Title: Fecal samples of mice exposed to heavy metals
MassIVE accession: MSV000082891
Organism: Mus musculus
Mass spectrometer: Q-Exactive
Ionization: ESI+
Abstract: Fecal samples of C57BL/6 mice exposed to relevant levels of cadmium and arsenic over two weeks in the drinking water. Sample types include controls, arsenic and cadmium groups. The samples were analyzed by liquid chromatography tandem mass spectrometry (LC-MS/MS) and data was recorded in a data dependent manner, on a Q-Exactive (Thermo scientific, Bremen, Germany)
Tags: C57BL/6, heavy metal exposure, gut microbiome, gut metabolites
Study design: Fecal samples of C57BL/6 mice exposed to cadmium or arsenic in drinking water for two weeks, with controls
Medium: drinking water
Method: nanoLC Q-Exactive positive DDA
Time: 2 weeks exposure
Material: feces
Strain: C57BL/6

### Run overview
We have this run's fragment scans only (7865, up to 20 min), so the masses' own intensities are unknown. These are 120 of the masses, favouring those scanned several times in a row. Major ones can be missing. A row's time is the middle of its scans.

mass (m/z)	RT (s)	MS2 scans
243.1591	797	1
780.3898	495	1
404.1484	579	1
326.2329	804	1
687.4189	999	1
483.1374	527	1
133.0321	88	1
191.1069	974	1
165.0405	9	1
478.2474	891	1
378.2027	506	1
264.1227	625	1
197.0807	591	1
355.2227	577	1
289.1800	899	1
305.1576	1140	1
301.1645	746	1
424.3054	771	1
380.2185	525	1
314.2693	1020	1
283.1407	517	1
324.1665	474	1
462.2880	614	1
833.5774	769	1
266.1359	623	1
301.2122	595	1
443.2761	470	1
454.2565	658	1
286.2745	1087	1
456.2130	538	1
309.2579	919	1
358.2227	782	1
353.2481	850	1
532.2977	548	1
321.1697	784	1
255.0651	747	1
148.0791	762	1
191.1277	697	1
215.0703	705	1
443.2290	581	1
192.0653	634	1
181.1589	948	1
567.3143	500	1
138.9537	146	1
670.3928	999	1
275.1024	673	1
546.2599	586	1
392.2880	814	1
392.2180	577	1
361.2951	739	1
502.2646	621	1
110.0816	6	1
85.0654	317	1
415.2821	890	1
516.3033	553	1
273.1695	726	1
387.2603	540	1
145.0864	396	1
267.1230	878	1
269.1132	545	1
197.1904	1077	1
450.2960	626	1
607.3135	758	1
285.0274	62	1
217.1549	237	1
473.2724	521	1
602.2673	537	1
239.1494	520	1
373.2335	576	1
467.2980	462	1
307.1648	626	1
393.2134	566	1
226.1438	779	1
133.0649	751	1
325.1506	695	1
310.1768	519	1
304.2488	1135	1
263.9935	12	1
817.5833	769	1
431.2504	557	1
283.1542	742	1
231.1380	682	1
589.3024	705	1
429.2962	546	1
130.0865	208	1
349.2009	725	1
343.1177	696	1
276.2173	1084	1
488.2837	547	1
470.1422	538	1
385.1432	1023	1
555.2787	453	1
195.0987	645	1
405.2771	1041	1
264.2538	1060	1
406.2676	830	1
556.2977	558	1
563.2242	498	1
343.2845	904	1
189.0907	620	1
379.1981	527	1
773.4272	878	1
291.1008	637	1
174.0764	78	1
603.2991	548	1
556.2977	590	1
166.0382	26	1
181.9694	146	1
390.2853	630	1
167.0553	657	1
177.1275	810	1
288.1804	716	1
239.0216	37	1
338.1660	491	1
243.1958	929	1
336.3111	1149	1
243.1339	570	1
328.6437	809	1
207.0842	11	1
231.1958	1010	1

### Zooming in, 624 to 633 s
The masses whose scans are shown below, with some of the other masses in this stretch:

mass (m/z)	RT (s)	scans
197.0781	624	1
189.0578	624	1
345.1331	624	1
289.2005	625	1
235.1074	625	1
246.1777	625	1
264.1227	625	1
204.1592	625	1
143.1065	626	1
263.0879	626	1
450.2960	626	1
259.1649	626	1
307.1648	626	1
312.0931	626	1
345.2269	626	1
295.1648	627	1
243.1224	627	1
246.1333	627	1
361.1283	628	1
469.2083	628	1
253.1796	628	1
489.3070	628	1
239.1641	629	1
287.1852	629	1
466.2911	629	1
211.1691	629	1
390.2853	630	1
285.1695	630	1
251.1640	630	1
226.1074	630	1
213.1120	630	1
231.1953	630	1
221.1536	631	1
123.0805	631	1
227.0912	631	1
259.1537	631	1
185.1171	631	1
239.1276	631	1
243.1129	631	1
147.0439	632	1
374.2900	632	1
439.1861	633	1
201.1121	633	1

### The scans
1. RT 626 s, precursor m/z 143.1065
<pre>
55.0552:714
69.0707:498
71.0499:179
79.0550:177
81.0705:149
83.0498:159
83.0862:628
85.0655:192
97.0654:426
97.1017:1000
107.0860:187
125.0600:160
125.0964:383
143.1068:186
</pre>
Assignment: Ion formula C8H15O2+; adduct and structure open. Possibly formed in the source.
Peak formulas, by exact mass:
- 143.1068: C8H15O2+ precursor
- 125.0964: C8H13O+ (H2O lost)
- 107.0860: C8H11+ (2 H2O lost)
- 97.1017: C7H13+ (CH2O2 lost)
- 97.0654: C6H9O+ (C2H6O lost)
- 85.0655: C5H9O+ (C3H6O lost)
- 83.0862: C6H11+ (C2H4O2 lost)
- 83.0498: C5H7O+ (C3H8O lost)
- 81.0705: C6H9+ (C2H6O2 lost)
- 79.0550: C6H7+
- 71.0499: C4H7O+ (C4H8O lost)
- 69.0707: C5H9+ (C3H6O2 lost)
- 55.0552: C4H7+ (C4H8O2 lost)

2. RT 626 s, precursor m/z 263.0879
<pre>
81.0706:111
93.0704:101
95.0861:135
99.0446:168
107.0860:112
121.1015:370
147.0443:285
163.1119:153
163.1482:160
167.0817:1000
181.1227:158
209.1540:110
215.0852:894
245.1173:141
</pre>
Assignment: Ion formula probably C10H19N2O2S2+.
Peak formulas, by exact mass:
- 215.0852: C9H15N2O2S+ (CH4S lost)
- 167.0817: C8H11N2O2+
- 121.1015: C9H13+ (CH6N2O2S2 lost)
- 107.0860: C8H11+ (C2H8N2O2S2 lost)
- 99.0446: C5H7O2+ (C5H12N2S2 lost)
- 95.0861: C7H11+ (C3H8N2O2S2 lost)
- 93.0704: C7H9+ (C3H10N2O2S2 lost)
- 81.0706: C6H9+ (C4H10N2O2S2 lost)
Possible structures for C10H18N2O2S2 [M+H]+ (probability):
- 3,6-bis(2-methylsulfanylethyl)piperazine-2,5-dione, CSCCC1NC(=O)C(CCSC)NC1=O: 0.43
- not listed: 0.57

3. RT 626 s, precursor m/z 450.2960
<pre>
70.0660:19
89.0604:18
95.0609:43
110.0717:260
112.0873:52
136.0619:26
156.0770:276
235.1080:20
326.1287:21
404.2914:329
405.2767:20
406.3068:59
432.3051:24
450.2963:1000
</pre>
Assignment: Likely formula C24H39N3O5 ([M+H]+, ion C24H40N3O5+). Likely class: Carboxylic acids and derivatives.
Peak formulas, by exact mass:
- 450.2963: C24H40N3O5+ precursor
- 406.3068: C23H40N3O3+ (CO2 lost)
- 405.2767: C23H37N2O4+ (CH3NO lost)
- 404.2914: C23H38N3O3+ (CH2O2 lost)
- 235.1080: C12H15N2O3+
- 156.0770: C6H10N3O2+
- 136.0619: C4H10NO4+
- 112.0873: C5H10N3+
- 110.0717: C5H8N3+
- 95.0609: C5H7N2+
- 70.0660: C4H8N+

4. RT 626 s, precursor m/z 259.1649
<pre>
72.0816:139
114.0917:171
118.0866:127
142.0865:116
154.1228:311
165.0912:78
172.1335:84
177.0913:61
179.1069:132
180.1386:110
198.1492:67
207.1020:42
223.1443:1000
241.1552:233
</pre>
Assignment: Likely formula C12H22N2O4 ([M+H]+, ion C12H23N2O4+). Likely class: Fatty Acyls.
Peak formulas, by exact mass:
- 241.1552: C12H21N2O3+ (H2O lost)
- 223.1443: C12H19N2O2+ (2 H2O lost)
- 198.1492: C11H20NO2+ (CH3NO2 lost)
- 180.1386: C11H18NO+ (CH5NO3 lost)
- 179.1069: C11H15O2+
- 177.0913: C11H13O2+
- 172.1335: C9H18NO2+ (C3H5NO2 lost)
- 165.0912: C10H13O2+
- 154.1228: C9H16NO+ (C3H7NO3 lost)
- 142.0865: C7H12NO2+ (C5H11NO2 lost)
- 118.0866: C5H12NO2+ (C7H11NO2 lost)
- 114.0917: C6H12NO+ (C6H11NO3 lost)
- 72.0816: C4H10N+ (C8H13NO4 lost)

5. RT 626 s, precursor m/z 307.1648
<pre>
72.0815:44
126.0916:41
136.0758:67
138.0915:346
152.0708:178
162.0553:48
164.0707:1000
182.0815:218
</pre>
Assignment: Ion formula C16H23N2O4+; adduct and structure open.
Peak formulas, by exact mass:
- 182.0815: C9H12NO3+ (C7H11NO lost)
- 164.0707: C9H10NO2+ (C7H13NO2 lost)
- 162.0553: C9H8NO2+ (C7H15NO2 lost)
- 152.0708: C8H10NO2+ (C8H13NO2 lost)
- 138.0915: C8H12NO+ (C8H11NO3 lost)
- 136.0758: C8H10NO+ (C8H13NO3 lost)
- 126.0916: C7H12NO+ (C9H11NO3 lost)
- 72.0815: C4H10N+

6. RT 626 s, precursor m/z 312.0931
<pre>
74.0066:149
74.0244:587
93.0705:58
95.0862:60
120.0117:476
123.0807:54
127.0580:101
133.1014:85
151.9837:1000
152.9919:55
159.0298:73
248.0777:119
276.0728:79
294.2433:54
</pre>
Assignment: Neutral losses: CH2O2 + H2O to 248.0777. By mass alone: 95.0862 C7H11+, 93.0705 C7H9+, 74.0244 C2H4NO2+.

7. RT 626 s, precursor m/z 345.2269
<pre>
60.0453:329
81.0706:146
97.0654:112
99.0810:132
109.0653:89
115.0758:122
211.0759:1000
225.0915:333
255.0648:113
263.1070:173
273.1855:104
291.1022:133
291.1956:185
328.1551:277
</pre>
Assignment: Likely formula C18H32O6 ([M+H]+, ion C18H33O6+). Much of the strong signal is not assigned to this ion.

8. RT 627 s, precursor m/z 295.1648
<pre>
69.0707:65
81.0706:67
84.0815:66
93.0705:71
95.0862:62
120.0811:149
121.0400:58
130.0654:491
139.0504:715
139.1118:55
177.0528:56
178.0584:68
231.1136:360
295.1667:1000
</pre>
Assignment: Ion formula probably C15H23N2O4+. A better scan would help confirm this.
Peak formulas, by exact mass:
- 295.1667: C15H23N2O4+ precursor
- 231.1136: C13H15N2O2+
- 139.1118: C9H15O+ (C6H8N2O3 lost)
- 139.0504: C6H7N2O2+ (C9H16O2 lost)
- 130.0654: C9H8N+ (C6H15NO4 lost)
- 121.0400: C6H5N2O+ (C9H18O3 lost)
- 120.0811: C8H10N+ (C7H13NO4 lost)
- 95.0862: C7H11+
- 93.0705: C7H9+
- 84.0815: C5H10N+
- 81.0706: C6H9+
- 69.0707: C5H9+

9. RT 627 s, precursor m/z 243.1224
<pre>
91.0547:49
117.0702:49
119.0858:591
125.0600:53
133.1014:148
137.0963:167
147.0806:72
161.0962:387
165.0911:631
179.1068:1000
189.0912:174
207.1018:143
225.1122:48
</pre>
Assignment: Ion formula C12H19O5+; adduct and structure open.
Peak formulas, by exact mass:
- 225.1122: C12H17O4+ (H2O lost)
- 207.1018: C12H15O3+ (2 H2O lost)
- 189.0912: C12H13O2+ (3 H2O lost)
- 179.1068: C11H15O2+ (CH2O2 + H2O lost)
- 165.0911: C10H13O2+ (C2H6O3 lost)
- 161.0962: C11H13O+
- 147.0806: C10H11O+
- 137.0963: C9H13O+ (C3H6O4 lost)
- 133.1014: C10H13+ (C2H6O5 lost)
- 125.0600: C7H9O2+ (C5H10O3 lost)
- 119.0858: C9H11+ (C3H8O5 lost)
- 117.0702: C9H9+
- 91.0547: C7H7+ (C5H12O5 lost)

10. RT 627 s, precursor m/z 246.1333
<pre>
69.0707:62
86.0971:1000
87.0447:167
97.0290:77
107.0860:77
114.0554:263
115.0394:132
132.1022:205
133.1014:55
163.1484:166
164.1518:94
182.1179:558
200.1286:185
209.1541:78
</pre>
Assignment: Likely formula C11H19NO5 ([M+H]+, ion C11H20NO5+). Likely class: Carboxylic acids and derivatives.
Peak formulas, by exact mass:
- 200.1286: C10H18NO3+ (CH2O2 lost)
- 182.1179: C10H16NO2+ (CH2O2 + H2O lost)
- 133.1014: C10H13+
- 132.1022: C6H14NO2+ (C5H6O3 lost)
- 115.0394: C5H7O3+ (C6H13NO2 lost)
- 114.0554: C5H8NO2+ (C6H12O3 lost)
- 107.0860: C8H11+ (C3H9NO5 lost)
- 97.0290: C5H5O2+ (C6H15NO3 lost)
- 87.0447: C4H7O2+ (C7H13NO3 lost)
- 86.0971: C5H12N+ (C6H8O5 lost)
- 69.0707: C5H9+ (C6H11NO5 lost)

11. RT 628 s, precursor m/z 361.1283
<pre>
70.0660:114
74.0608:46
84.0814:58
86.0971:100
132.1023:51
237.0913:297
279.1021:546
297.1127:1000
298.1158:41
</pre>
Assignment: Neutral losses: CH2O2 + H2O to 297.1127. By mass alone: 86.0971 C5H12N+, 84.0814 C5H10N+, 70.0660 C4H8N+.

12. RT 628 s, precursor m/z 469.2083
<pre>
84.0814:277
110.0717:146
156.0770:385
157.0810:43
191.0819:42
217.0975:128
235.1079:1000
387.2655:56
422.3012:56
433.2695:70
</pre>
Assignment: Ion formula C24H29N4O6+; adduct and structure open.
Peak formulas, by exact mass:
- 235.1079: C12H15N2O3+
- 217.0975: C12H13N2O2+
- 191.0819: C10H11N2O2+
- 156.0770: C6H10N3O2+
- 110.0717: C5H8N3+
- 84.0814: C5H10N+

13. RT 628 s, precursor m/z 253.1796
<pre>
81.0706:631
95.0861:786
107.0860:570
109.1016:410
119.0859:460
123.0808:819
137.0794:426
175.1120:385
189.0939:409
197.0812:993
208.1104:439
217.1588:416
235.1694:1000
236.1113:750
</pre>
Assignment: Ion formula C15H25O3+; adduct and structure open.
Peak formulas, by exact mass:
- 235.1694: C15H23O2+ (H2O lost)
- 217.1588: C15H21O+ (2 H2O lost)
- 175.1120: C12H15O+
- 123.0808: C8H11O+ (C7H14O2 lost)
- 119.0859: C9H11+ (C6H14O3 lost)
- 109.1016: C8H13+ (C7H12O3 lost)
- 107.0860: C8H11+ (C7H14O3 lost)
- 95.0861: C7H11+ (C8H14O3 lost)
- 81.0706: C6H9+ (C9H16O3 lost)

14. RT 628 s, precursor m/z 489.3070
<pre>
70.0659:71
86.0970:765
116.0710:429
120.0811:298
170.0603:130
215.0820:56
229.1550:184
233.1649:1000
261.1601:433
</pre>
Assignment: Ion formula C26H41N4O5+; adduct and structure open.
Peak formulas, by exact mass:
- 261.1601: C15H21N2O2+
- 233.1649: C14H21N2O+
- 229.1550: C11H21N2O3+
- 215.0820: C12H11N2O2+
- 170.0603: C11H8NO+
- 120.0811: C8H10N+
- 116.0710: C5H10NO2+
- 86.0970: C5H12N+
- 70.0659: C4H8N+

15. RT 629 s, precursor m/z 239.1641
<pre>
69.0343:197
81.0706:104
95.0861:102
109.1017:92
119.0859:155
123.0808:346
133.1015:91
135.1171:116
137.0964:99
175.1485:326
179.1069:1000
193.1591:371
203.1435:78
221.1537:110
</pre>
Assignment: Ion formula C14H23O3+; adduct and structure open.
Peak formulas, by exact mass:
- 221.1537: C14H21O2+ (H2O lost)
- 203.1435: C14H19O+ (2 H2O lost)
- 193.1591: C13H21O+ (CH2O2 lost)
- 179.1069: C11H15O2+ (C3H8O lost)
- 175.1485: C13H19+ (CH2O2 + H2O lost)
- 137.0964: C9H13O+ (C5H10O2 lost)
- 135.1171: C10H15+ (C4H8O3 lost)
- 133.1015: C10H13+ (C4H10O3 lost)
- 123.0808: C8H11O+ (C6H12O2 lost)
- 119.0859: C9H11+ (C5H12O3 lost)
- 109.1017: C8H13+ (C6H10O3 lost)
- 95.0861: C7H11+ (C7H12O3 lost)
- 81.0706: C6H9+ (C8H14O3 lost)
- 69.0343: C4H5O+ (C10H18O2 lost)

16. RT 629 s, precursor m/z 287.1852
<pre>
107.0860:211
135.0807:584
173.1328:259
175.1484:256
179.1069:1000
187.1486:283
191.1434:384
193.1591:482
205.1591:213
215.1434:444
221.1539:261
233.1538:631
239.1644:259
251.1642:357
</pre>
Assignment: Ion formula C15H27O5+; adduct and structure open. This ion alone may not settle the call.
Peak formulas, by exact mass:
- 251.1642: C15H23O3+ (2 H2O lost)
- 239.1644: C14H23O3+ (CH4O2 lost)
- 233.1538: C15H21O2+ (3 H2O lost)
- 221.1539: C14H21O2+
- 215.1434: C15H19O+
- 205.1591: C14H21O+
- 193.1591: C13H21O+ (C2H6O4 lost)
- 191.1434: C13H19O+
- 187.1486: C14H19+
- 175.1484: C13H19+
- 173.1328: C13H17+
- 135.0807: C9H11O+
- 107.0860: C8H11+ (C7H16O5 lost)

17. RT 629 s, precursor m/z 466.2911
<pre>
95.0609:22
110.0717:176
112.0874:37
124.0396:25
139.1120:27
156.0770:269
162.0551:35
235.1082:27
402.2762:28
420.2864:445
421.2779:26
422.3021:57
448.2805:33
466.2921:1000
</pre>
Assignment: Ion formula probably C24H40N3O6+. A better scan would help confirm this.
Peak formulas, by exact mass:
- 466.2921: C24H40N3O6+ precursor
- 448.2805: C24H38N3O5+ (H2O lost)
- 422.3021: C23H40N3O4+ (CO2 lost)
- 420.2864: C23H38N3O4+ (CH2O2 lost)
- 402.2762: C23H36N3O3+ (CH2O2 + H2O lost)
- 235.1082: C12H15N2O3+
- 162.0551: C9H8NO2+
- 156.0770: C6H10N3O2+
- 139.1120: C9H15O+
- 124.0396: C6H6NO2+
- 112.0874: C5H10N3+
- 110.0717: C5H8N3+
- 95.0609: C5H7N2+

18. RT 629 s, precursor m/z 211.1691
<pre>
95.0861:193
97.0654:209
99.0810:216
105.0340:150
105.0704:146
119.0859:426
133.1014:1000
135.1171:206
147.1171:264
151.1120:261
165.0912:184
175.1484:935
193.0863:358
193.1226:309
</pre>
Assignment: Neutral losses: 2 H2O to 175.1484. By mass alone: 135.1171 C10H15+, 99.0810 C6H11O+, 97.0654 C6H9O+, 95.0861 C7H11+.

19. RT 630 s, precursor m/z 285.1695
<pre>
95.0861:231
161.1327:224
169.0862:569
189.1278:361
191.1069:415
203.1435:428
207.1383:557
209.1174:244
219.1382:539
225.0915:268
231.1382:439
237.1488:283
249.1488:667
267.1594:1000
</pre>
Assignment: Ion formula C15H25O5+; adduct and structure open.
Peak formulas, by exact mass:
- 267.1594: C15H23O4+ (H2O lost)
- 249.1488: C15H21O3+ (2 H2O lost)
- 237.1488: C14H21O3+ (CH4O2 lost)
- 231.1382: C15H19O2+ (3 H2O lost)
- 219.1382: C14H19O2+
- 209.1174: C12H17O3+ (C3H8O2 lost)
- 207.1383: C13H19O2+ (C2H6O3 lost)
- 203.1435: C14H19O+
- 191.1069: C12H15O2+
- 189.1278: C13H17O+
- 169.0862: C9H13O3+ (C6H12O2 lost)
- 161.1327: C12H17+ (C3H8O5 lost)
- 95.0861: C7H11+ (C8H14O5 lost)

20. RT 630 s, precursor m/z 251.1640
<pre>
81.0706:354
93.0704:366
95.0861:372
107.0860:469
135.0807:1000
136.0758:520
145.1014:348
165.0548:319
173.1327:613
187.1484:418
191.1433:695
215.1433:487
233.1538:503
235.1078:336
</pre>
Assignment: Ion formula C15H23O3+; adduct and structure open.
Peak formulas, by exact mass:
- 233.1538: C15H21O2+ (H2O lost)
- 215.1433: C15H19O+ (2 H2O lost)
- 191.1433: C13H19O+ (C2H4O2 lost)
- 187.1484: C14H19+ (CH2O2 + H2O lost)
- 173.1327: C13H17+ (C2H6O3 lost)
- 165.0548: C9H9O3+ (C6H14 lost)
- 145.1014: C11H13+ (C4H10O3 lost)
- 135.0807: C9H11O+ (C6H12O2 lost)
- 107.0860: C8H11+ (C7H12O3 lost)
- 95.0861: C7H11+ (C8H12O3 lost)
- 93.0704: C7H9+ (C8H14O3 lost)
- 81.0706: C6H9+ (C9H14O3 lost)

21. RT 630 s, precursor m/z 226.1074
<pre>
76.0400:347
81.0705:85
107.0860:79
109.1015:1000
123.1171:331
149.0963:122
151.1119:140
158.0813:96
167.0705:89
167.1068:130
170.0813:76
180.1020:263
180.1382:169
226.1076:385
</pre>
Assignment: Ion formula probably C11H16NO4+. Possibly formed in the source.
Peak formulas, by exact mass:
- 226.1076: C11H16NO4+ precursor
- 180.1020: C10H14NO2+ (CH2O2 lost)
- 170.0813: C8H12NO3+ (C3H4O lost)
- 167.1068: C10H15O2+ (CHNO2 lost)
- 167.0705: C9H11O3+ (C2H5NO lost)
- 158.0813: C7H12NO3+ (C4H4O lost)
- 151.1119: C10H15O+ (CHNO3 lost)
- 149.0963: C10H13O+ (CH3NO3 lost)
- 123.1171: C9H15+ (C2HNO4 lost)
- 109.1015: C8H13+ (C3H3NO4 lost)
- 107.0860: C8H11+ (C3H5NO4 lost)
- 81.0705: C6H9+ (C5H7NO4 lost)
- 76.0400: C2H6NO2+ (C9H10O2 lost)

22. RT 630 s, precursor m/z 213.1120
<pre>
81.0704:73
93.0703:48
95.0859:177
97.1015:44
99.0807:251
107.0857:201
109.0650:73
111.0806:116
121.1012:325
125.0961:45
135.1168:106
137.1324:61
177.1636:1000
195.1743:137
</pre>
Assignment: Ion formula C11H17O4+; adduct and structure open.
Peak formulas, by exact mass:
- 135.1168: C10H15+ (CH2O4 lost)
- 125.0961: C8H13O+ (C3H4O3 lost)
- 121.1012: C9H13+ (C2H4O4 lost)
- 111.0806: C7H11O+ (C4H6O3 lost)
- 109.0650: C7H9O+ (C4H8O3 lost)
- 107.0857: C8H11+ (C3H6O4 lost)
- 99.0807: C6H11O+ (C5H6O3 lost)
- 97.1015: C7H13+ (C4H4O4 lost)
- 95.0859: C7H11+ (C4H6O4 lost)
- 93.0703: C7H9+ (C4H8O4 lost)
- 81.0704: C6H9+ (C5H8O4 lost)

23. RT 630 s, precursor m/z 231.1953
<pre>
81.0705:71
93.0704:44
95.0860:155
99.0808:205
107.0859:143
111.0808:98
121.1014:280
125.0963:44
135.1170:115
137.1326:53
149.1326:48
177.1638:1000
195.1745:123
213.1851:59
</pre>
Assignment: Likely formula C13H26O3 ([M+H]+, ion C13H27O3+).
Peak formulas, by exact mass:
- 213.1851: C13H25O2+ (H2O lost)
- 195.1745: C13H23O+ (2 H2O lost)
- 177.1638: C13H21+ (3 H2O lost)
- 149.1326: C11H17+
- 137.1326: C10H17+
- 135.1170: C10H15+
- 125.0963: C8H13O+
- 121.1014: C9H13+
- 111.0808: C7H11O+
- 107.0859: C8H11+
- 99.0808: C6H11O+ (C7H16O2 lost)
- 95.0860: C7H11+
- 93.0704: C7H9+
- 81.0705: C6H9+

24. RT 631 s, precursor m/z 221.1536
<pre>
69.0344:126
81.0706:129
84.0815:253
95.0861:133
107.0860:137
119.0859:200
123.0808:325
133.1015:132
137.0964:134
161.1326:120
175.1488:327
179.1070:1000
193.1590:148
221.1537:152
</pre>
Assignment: Neutral losses: CO to 193.1590, C3H6 to 179.1070, CH2O2 to 175.1488, C2H4O2 to 161.1326. By mass alone: 161.1326 C12H17+, 133.1015 C10H13+, 119.0859 C9H11+, 107.0860 C8H11+, 95.0861 C7H11+, 84.0815 C5H10N+, 81.0706 C6H9+, 69.0344 C4H5O+. Commonly read as 84.0815 (lysine or pipecolate immonium), though other structures fit.

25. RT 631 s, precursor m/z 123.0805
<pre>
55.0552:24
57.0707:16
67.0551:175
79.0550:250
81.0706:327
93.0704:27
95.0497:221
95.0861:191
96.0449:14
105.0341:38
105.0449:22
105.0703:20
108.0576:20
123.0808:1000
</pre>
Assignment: Ion formula C8H11O+; adduct and structure open.
Peak formulas, by exact mass:
- 123.0808: C8H11O+ precursor
- 105.0703: C8H9+ (H2O lost)
- 95.0861: C7H11+ (CO lost)
- 95.0497: C6H7O+ (C2H4 lost)
- 93.0704: C7H9+ (CH2O lost)
- 81.0706: C6H9+ (C2H2O lost)
- 79.0550: C6H7+ (C2H4O lost)
- 67.0551: C5H7+ (C3H4O lost)
- 57.0707: C4H9+ (C4H2O lost)
- 55.0552: C4H7+ (C4H4O lost)

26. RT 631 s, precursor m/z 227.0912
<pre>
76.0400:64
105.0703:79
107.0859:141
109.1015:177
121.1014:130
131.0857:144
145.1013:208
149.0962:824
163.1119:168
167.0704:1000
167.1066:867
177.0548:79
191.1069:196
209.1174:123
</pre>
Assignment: Likely formula C11H14O5 ([M+H]+, ion C11H15O5+).
Peak formulas, by exact mass:
- 177.0548: C10H9O3+
- 167.0704: C9H11O3+ (C2H4O2 lost)
- 149.0962: C10H13O+ (CH2O4 lost)
- 131.0857: C10H11+ (CH4O5 lost)
- 121.1014: C9H13+ (C2H2O5 lost)
- 109.1015: C8H13+ (C3H2O5 lost)
- 107.0859: C8H11+ (C3H4O5 lost)
- 105.0703: C8H9+ (C3H6O5 lost)

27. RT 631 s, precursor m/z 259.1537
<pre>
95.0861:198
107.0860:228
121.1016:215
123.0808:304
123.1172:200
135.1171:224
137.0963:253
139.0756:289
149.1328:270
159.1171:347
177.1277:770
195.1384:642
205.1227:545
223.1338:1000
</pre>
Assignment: Neutral losses: 2 H2O to 223.1338, 3 H2O to 205.1227, CH2O2 + H2O to 195.1384. By mass alone: 159.1171 C12H15+, 149.1328 C11H17+, 135.1171 C10H15+, 123.1172 C9H15+, 121.1016 C9H13+, 107.0860 C8H11+, 95.0861 C7H11+.

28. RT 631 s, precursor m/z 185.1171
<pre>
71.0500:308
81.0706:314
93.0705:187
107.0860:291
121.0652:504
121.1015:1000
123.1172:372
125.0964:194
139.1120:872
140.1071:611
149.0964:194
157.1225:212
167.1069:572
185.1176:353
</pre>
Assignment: Likely formula C10H16O3 ([M+H]+, ion C10H17O3+).
Peak formulas, by exact mass:
- 185.1176: C10H17O3+ precursor
- 167.1069: C10H15O2+ (H2O lost)
- 157.1225: C9H17O2+ (CO lost)
- 149.0964: C10H13O+ (2 H2O lost)
- 139.1120: C9H15O+ (CH2O2 lost)
- 125.0964: C8H13O+ (C2H4O2 lost)
- 123.1172: C9H15+ (CH2O3 lost)
- 121.1015: C9H13+ (CH2O2 + H2O lost)
- 121.0652: C8H9O+
- 107.0860: C8H11+ (C2H6O3 lost)
- 93.0705: C7H9+ (C3H8O3 lost)
- 81.0706: C6H9+ (C4H8O3 lost)
- 71.0500: C4H7O+ (C6H10O2 lost)

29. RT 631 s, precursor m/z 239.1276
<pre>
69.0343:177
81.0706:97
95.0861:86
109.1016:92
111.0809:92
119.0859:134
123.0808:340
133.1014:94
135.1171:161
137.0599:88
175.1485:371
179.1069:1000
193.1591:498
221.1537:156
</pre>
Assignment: Ion formula C13H19O4+; adduct and structure open.
Peak formulas, by exact mass:
- 179.1069: C11H15O2+ (C2H4O2 lost)
- 137.0599: C8H9O2+ (C5H10O2 lost)
- 135.1171: C10H15+ (C3H4O4 lost)
- 133.1014: C10H13+ (C3H6O4 lost)
- 123.0808: C8H11O+ (C5H8O3 lost)
- 119.0859: C9H11+ (C4H8O4 lost)
- 111.0809: C7H11O+ (C6H8O3 lost)
- 109.1016: C8H13+ (C5H6O4 lost)
- 95.0861: C7H11+ (C6H8O4 lost)
- 81.0706: C6H9+ (C7H10O4 lost)
- 69.0343: C4H5O+ (C9H14O3 lost)

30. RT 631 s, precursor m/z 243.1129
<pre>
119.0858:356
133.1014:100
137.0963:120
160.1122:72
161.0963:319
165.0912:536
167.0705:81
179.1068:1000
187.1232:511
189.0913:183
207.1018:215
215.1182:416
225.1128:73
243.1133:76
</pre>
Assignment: Ion formula probably C14H15N2O2+. This ion alone may not settle the call.
Peak formulas, by exact mass:
- 243.1133: C14H15N2O2+ precursor
- 215.1182: C13H15N2O+ (CO lost)
- 189.0913: C12H13O2+ (C2H2N2 lost)
- 187.1232: C12H15N2+ (C2O2 lost)
- 165.0912: C10H13O2+ (C4H2N2 lost)
- 161.0963: C11H13O+ (C3H2N2O lost)
- 160.1122: C11H14N+ (C3HNO2 lost)
- 133.1014: C10H13+ (C4H2N2O2 lost)
- 119.0858: C9H11+ (C5H4N2O2 lost)

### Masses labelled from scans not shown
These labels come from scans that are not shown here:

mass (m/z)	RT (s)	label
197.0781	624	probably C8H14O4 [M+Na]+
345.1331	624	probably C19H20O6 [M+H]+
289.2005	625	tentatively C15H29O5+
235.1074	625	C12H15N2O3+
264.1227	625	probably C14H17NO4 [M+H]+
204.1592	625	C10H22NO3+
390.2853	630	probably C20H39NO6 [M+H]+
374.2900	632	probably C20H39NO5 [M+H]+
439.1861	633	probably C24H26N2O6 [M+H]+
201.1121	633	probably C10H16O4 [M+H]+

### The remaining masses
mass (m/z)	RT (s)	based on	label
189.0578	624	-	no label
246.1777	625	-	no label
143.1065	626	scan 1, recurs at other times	C8H15O2+ (perhaps background, or a peak's tail)
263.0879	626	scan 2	tentatively C10H19N2O2S2+
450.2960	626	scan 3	probably C24H39N3O5 [M+H]+
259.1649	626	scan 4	probably C12H22N2O4 [M+H]+
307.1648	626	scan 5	C16H23N2O4+
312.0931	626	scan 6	no label
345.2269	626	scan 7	probably C18H32O6 [M+H]+ (the spectrum may be mixed)
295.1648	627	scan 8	tentatively C15H23N2O4+
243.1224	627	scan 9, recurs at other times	C12H19O5+ (perhaps background, or a peak's tail)
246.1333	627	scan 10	probably C11H19NO5 [M+H]+
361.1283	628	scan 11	no label
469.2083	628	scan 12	C24H29N4O6+
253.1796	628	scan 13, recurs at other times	C15H25O3+ (perhaps background, or a peak's tail)
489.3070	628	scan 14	C26H41N4O5+
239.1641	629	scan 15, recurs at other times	C14H23O3+ (perhaps background, or a peak's tail)
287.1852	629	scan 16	probably C15H27O5+
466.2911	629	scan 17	tentatively C24H40N3O6+
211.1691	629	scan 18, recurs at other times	no label (perhaps background, or a peak's tail)
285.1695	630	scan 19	C15H25O5+
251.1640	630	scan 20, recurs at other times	C15H23O3+ (perhaps background, or a peak's tail)
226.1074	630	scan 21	tentatively C11H16NO4+
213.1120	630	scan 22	C11H17O4+
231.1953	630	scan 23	probably C13H26O3 [M+H]+
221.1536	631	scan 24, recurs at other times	no label (perhaps background, or a peak's tail)
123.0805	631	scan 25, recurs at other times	C8H11O+ (perhaps background, or a peak's tail)
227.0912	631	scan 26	probably C11H14O5 [M+H]+
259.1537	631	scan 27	no label
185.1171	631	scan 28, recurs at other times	probably C10H16O3 [M+H]+ (perhaps background, or a peak's tail)
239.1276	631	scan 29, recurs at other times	C13H19O4+ (perhaps background, or a peak's tail)
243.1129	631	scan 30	tentatively C14H15N2O2+
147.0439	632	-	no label